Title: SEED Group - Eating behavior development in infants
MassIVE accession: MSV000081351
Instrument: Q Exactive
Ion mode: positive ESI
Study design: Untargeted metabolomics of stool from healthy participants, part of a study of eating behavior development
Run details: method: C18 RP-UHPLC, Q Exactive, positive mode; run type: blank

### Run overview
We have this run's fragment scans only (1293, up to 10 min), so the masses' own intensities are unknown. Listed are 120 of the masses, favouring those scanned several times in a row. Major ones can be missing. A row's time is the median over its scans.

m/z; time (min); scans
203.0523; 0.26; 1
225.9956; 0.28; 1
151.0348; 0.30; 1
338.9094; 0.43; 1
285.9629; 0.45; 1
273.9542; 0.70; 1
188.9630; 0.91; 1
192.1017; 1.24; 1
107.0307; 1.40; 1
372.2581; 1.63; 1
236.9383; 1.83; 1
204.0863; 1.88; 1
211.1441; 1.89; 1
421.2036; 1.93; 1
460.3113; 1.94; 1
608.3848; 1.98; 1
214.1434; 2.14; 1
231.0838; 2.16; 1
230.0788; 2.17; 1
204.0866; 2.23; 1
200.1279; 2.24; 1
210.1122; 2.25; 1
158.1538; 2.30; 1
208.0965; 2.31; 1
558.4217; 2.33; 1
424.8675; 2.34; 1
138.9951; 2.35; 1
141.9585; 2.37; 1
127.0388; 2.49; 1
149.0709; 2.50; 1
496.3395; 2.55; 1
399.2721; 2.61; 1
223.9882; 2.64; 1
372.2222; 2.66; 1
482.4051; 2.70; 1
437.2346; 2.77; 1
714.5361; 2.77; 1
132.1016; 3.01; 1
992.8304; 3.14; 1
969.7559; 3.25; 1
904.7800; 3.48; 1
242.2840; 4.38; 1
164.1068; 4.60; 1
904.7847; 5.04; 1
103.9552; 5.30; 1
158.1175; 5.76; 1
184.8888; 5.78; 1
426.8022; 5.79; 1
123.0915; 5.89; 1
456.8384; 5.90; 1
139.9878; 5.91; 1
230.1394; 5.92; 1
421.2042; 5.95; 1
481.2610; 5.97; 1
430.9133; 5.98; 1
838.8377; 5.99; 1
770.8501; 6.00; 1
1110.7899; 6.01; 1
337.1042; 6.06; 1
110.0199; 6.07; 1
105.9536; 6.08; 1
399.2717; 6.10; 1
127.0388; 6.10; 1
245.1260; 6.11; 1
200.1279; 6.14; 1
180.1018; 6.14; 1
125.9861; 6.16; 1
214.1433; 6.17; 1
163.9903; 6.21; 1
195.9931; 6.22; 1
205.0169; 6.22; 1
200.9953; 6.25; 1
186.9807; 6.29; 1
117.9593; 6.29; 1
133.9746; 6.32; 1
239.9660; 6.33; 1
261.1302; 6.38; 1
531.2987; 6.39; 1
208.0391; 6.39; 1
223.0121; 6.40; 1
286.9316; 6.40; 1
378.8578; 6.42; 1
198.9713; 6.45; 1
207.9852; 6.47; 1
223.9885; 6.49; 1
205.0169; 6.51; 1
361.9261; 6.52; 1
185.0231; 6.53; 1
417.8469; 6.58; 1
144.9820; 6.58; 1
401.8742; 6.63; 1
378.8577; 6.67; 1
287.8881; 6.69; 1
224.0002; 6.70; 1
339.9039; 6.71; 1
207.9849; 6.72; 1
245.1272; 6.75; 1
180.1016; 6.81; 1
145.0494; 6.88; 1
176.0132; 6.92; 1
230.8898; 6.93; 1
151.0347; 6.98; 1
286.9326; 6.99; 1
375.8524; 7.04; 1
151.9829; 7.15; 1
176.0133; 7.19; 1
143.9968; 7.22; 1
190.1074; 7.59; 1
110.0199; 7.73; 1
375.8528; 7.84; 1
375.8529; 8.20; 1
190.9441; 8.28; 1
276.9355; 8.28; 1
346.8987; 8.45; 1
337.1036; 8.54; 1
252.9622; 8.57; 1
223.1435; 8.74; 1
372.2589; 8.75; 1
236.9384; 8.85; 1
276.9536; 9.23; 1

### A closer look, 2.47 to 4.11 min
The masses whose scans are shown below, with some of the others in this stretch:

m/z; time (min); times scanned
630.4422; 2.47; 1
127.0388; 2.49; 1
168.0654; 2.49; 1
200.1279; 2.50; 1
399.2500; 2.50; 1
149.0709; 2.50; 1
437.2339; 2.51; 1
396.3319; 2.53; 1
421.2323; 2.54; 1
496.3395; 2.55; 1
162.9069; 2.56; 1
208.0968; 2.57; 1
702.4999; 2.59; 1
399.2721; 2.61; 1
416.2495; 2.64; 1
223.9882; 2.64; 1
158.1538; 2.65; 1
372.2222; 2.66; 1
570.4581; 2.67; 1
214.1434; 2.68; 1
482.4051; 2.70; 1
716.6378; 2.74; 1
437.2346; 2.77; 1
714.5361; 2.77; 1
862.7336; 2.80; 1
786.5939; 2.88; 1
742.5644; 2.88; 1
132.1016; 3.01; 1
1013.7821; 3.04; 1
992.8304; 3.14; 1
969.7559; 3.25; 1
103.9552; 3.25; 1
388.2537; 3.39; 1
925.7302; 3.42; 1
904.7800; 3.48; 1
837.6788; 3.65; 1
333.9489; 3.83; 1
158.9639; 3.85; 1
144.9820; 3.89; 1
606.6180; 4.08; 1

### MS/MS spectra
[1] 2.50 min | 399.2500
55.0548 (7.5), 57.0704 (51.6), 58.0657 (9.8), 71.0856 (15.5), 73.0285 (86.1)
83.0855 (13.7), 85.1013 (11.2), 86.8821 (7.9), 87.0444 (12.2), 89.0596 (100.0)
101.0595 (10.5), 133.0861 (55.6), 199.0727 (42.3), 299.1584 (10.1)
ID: Tri(butoxyethyl)phosphate, CCCCOCCOP(=O)(OCCOCCCC)OCCOCCCC or a close isomer (C18H39O7P, [M+H]+).
Peak assignments:
55.0548 C4H7+
57.0704 C4H9+
71.0856 C5H11+
73.0285 C3H5O2+
83.0855 C6H11+
85.1013 C6H13+
87.0444 C4H7O2+
89.0596 C4H9O2+
101.0595 C5H9O2+
133.0861 C6H13O3+
199.0727 C6H16O5P+
Ranked candidates for C18H39O7P [M+H]+:
42% Tri(butoxyethyl)phosphate, CCCCOCCOP(=O)(OCCOCCCC)OCCOCCCC
58% not listed

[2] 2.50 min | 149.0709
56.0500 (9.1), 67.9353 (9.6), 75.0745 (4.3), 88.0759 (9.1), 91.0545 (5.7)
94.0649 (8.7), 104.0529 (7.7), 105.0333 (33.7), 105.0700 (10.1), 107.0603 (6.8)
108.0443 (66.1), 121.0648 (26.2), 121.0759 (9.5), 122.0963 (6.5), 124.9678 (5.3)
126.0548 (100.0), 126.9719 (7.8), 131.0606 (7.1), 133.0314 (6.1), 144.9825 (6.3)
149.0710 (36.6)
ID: Composition C8H9N2O+; not identified further. This scan alone may not settle the call.

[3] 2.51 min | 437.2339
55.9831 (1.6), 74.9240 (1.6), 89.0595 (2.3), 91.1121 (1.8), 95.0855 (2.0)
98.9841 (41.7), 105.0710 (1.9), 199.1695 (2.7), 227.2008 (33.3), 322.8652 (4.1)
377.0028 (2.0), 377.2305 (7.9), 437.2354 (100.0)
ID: Fragments with one fitting formula: 89.0595 C4H9O2+. Formula candidates: C18H38NaO10+, score 0.11.

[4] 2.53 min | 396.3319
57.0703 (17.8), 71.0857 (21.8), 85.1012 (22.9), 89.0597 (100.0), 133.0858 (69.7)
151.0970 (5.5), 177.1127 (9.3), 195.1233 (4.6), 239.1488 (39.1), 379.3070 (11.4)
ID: [M+NH4]+ of C20H42O6; a weak lead is 2-[2-[2-[2-(2-decoxyethoxy)ethoxy]ethoxy]ethoxy]ethanol, CCCCCCCCCCOCCOCCOCCOCCOCCO or something close to it.
Peak assignments:
57.0703 C4H9+
71.0857 C5H11+
85.1012 C6H13+
89.0597 C4H9O2+
133.0858 C6H13O3+
151.0970 C6H15O4+
177.1127 C8H17O4+
195.1233 C8H19O5+
239.1488 C10H23O6+

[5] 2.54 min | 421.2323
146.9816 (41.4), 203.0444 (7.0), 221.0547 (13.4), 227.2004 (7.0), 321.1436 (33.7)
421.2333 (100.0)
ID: Appears at about the same time as scan 1, and the two masses fit one molecule, C18H39O7P, as [M+H]+ there and [M+Na]+ here. The ion is then C18H39NaO7P+.
Peak assignments:
146.9816 C2H5NaO4P+
203.0444 C6H13NaO4P+
221.0547 C6H15NaO5P+
227.2004 C14H27O2+
321.1436 C12H27NaO6P+
421.2333 C18H39NaO7P+ precursor

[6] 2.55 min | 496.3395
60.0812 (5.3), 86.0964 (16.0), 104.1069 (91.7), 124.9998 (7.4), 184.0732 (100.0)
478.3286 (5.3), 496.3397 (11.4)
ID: LPC 16:0, C24H50NO7P, [M+H]+; lysophosphatidylcholine by its class-specific fragments. The spectrum gives chain length, not branching or attachment site.
Peak assignments:
60.0812 C3H10N+
86.0964 C5H12N+
104.1069 C5H14NO+
124.9998 C2H6O4P+
184.0732 C5H15NO4P+
478.3286 C24H49NO6P+ (loss of H2O)
496.3397 C24H51NO7P+ precursor

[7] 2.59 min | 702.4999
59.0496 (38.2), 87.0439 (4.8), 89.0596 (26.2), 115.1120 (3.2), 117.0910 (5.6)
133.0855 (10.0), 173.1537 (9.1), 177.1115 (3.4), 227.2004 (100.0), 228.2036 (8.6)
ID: C34H72NO13+; most likely C34H68O13 as [M+NH4]+. No structure assigned.
Peak assignments:
59.0496 C3H7O+
87.0439 C4H7O2+
89.0596 C4H9O2+
117.0910 C6H13O2+
133.0855 C6H13O3+
173.1537 C10H21O2+
227.2004 C14H27O2+
Ranked candidates for C34H68O13 [M+NH4]+:
56% CCCCCCCCCCCC(=O)OCCOCCOCCOCCOCCOCCOCCOCCOCCOCCOCCO
44% not listed

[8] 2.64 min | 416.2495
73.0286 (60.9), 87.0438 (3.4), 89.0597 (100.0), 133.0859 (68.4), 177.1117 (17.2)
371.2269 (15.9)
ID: C17H38NO10+; most likely C17H34O10 as [M+NH4]+. No structure assigned. Likely class: Carboxylic acids and derivatives.
Peak assignments:
73.0286 C3H5O2+
89.0597 C4H9O2+
133.0859 C6H13O3+
177.1117 C8H17O4+
371.2269 C16H35O9+ (loss of CH3NO)
Ranked candidates for C17H34O10 [M+NH4]+:
21% O=COCCOCCOCCOCCOCCOCCOCCOCCO (in silico)
79% not listed

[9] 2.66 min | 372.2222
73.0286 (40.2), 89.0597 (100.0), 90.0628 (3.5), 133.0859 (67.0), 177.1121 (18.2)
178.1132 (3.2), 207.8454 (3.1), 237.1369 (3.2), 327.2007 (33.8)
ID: C15H34NO9+; most likely C15H30O9 as [M+NH4]+. No structure assigned. Likely class: Carboxylic acids and derivatives.
Peak assignments:
73.0286 C3H5O2+
89.0597 C4H9O2+
133.0859 C6H13O3+
177.1121 C8H17O4+
327.2007 C14H31O8+ (loss of CH3NO)
Ranked candidates for C15H30O9 [M+NH4]+:
22% O=COCCOCCOCCOCCOCCOCCOCCO (in silico)
5% O=C(O)CCOCCOCCOCCOCCOCCOCCO
73% not listed

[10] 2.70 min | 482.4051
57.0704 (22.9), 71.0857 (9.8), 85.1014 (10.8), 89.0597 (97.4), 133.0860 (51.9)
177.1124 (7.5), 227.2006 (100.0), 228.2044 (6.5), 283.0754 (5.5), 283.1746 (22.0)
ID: C25H56NO7+; most likely C25H52O7 as [M+NH4]+. No structure assigned. This scan alone may not settle the call.
Peak assignments:
57.0704 C4H9+
71.0857 C5H11+
85.1014 C6H13+
227.2006 C14H27O2+
283.1746 C12H27O7+
Ranked candidates for C25H52O7 [M+NH4]+:
38% CCCCCCCCCCCCCOCCOCCOCCOCCOCCOCCO
3% CC(C)CCCCCCCCCCOCCOCCOCCOCCOCCOCCO
59% not listed

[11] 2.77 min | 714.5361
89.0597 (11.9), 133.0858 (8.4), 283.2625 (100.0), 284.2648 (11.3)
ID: [M+NH4]+ of C36H72O12; a weak lead is CCCCCCCCCCCCCCCC(=O)OCCOCCOCCOCCOCCOCCOCCOCCOCCOCCO or something close to it.
Peak assignments:
89.0597 C4H9O2+
133.0858 C6H13O3+
283.2625 C18H35O2+

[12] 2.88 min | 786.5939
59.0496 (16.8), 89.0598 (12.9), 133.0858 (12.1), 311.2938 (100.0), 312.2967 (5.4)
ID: C40H84NO13+; most likely C40H80O13 as [M+NH4]+. No structure assigned. Likely class: Fatty Acyls.
Peak assignments:
59.0496 C3H7O+
89.0598 C4H9O2+
133.0858 C6H13O3+
311.2938 C20H39O2+
Ranked candidates for C40H80O13 [M+NH4]+:
54% CCCCCCCCCCCCCCCCCC(=O)OCCOCCOCCOCCOCCOCCOCCOCCOCCOCCOCCO
46% not listed

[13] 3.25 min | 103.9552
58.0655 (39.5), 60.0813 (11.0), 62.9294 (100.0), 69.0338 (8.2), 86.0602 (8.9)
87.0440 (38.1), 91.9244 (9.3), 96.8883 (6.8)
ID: Unassigned.

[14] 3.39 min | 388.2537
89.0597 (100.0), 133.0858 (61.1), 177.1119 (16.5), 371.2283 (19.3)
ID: [M+NH4]+ of C16H34O9, probably Octaethylene glycol, OCCOCCOCCOCCOCCOCCOCCOCCO. Likely class: Organooxygen compounds.
Peak assignments:
89.0597 C4H9O2+
133.0858 C6H13O3+
177.1119 C8H17O4+
371.2283 C16H35O9+ (loss of NH3)
Ranked candidates for C16H34O9 [M+NH4]+:
90% Octaethylene glycol, OCCOCCOCCOCCOCCOCCOCCOCCO
10% not listed

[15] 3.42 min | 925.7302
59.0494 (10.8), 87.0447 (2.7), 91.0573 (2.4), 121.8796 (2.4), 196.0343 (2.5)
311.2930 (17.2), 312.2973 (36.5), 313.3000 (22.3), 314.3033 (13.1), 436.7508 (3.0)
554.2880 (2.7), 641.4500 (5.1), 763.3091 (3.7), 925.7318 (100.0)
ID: Fragments with one fitting formula: 87.0447 C4H7O2+, 59.0494 C3H7O+.

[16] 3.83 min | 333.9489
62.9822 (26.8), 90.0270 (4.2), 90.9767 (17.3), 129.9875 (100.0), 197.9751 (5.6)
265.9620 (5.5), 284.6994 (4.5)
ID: Likely inorganic or metal-containing ion.

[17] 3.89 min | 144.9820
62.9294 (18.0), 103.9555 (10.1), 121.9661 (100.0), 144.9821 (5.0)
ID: Likely inorganic or metal-containing ion.

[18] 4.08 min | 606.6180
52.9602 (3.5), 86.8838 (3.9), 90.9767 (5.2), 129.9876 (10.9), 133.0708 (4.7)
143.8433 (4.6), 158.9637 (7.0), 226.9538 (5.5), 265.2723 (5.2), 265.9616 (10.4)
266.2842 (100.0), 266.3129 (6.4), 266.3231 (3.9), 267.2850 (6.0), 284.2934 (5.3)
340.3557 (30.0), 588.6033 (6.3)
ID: C40H80NO2+; most likely C40H79NO2 as [M+H]+. No structure assigned. This scan alone may not settle the call.
Peak assignments:
266.2842 C18H36N+
Ranked candidates for C40H79NO2 [M+H]+:
33% N-[(E,2S,3R)-3-hydroxyoctadec-4-en-2-yl]docosanamide, CCCCCCCCCCCCCC=CC(O)C(C)NC(=O)CCCCCCCCCCCCCCCCCCCCC
67% not listed

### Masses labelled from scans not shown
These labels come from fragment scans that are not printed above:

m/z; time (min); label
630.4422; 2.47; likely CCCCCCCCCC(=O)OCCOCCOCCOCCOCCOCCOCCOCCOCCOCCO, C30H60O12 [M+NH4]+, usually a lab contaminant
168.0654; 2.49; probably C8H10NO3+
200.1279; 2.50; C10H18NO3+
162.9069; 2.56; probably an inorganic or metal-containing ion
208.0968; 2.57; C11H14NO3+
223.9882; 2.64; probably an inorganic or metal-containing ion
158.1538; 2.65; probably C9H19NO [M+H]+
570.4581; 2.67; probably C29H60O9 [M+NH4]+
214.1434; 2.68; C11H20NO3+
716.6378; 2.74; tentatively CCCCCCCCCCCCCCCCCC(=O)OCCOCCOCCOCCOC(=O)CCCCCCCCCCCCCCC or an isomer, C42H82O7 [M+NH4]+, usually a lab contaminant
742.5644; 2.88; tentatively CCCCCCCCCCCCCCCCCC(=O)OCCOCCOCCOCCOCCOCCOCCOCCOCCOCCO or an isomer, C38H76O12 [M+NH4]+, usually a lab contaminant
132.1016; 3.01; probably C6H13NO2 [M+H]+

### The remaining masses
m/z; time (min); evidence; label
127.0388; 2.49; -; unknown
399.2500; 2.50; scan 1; Tri(butoxyethyl)phosphate or an isomer, C18H39O7P [M+H]+, usually a lab contaminant
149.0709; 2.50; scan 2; probably C8H9N2O+
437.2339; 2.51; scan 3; unknown
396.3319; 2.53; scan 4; tentatively 2-[2-[2-[2-(2-decoxyethoxy)ethoxy]ethoxy]ethoxy]ethanol or an isomer, C20H42O6 [M+NH4]+, usually a lab contaminant
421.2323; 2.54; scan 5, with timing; probably [M+Na]+ of the molecule that gives 399.2500 (Tri(butoxyethyl)phosphate or an isomer), usually a lab contaminant
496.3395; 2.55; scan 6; LPC 16:0, C24H50NO7P [M+H]+
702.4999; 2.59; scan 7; probably C34H68O13 [M+NH4]+
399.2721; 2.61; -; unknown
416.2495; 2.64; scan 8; probably C17H34O10 [M+NH4]+
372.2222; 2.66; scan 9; probably C15H30O9 [M+NH4]+
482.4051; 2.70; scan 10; probably C25H52O7 [M+NH4]+
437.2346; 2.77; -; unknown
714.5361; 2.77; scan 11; tentatively CCCCCCCCCCCCCCCC(=O)OCCOCCOCCOCCOCCOCCOCCOCCOCCOCCO or an isomer, C36H72O12 [M+NH4]+, usually a lab contaminant
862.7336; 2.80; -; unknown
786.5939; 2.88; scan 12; probably C40H80O13 [M+NH4]+
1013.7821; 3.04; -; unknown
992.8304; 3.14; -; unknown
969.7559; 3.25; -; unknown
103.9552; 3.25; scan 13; unknown
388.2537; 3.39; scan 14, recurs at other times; likely Octaethylene glycol, C16H34O9 [M+NH4]+, usually a lab contaminant (perhaps background, or a peak's tail)
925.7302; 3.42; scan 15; unknown
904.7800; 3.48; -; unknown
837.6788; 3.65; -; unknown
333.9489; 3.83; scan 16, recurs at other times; probably an inorganic or metal-containing ion (perhaps background, or a peak's tail)
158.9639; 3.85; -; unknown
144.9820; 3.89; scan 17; probably an inorganic or metal-containing ion
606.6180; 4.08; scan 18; probably C40H79NO2 [M+H]+

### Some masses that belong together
- At 2.50 min, 2 masses probably come from one molecule, Tri(butoxyethyl)phosphate or an isomer (C18H39O7P), usually a lab contaminant: 399.2500 [M+H]+ and 421.2323 [M+Na]+.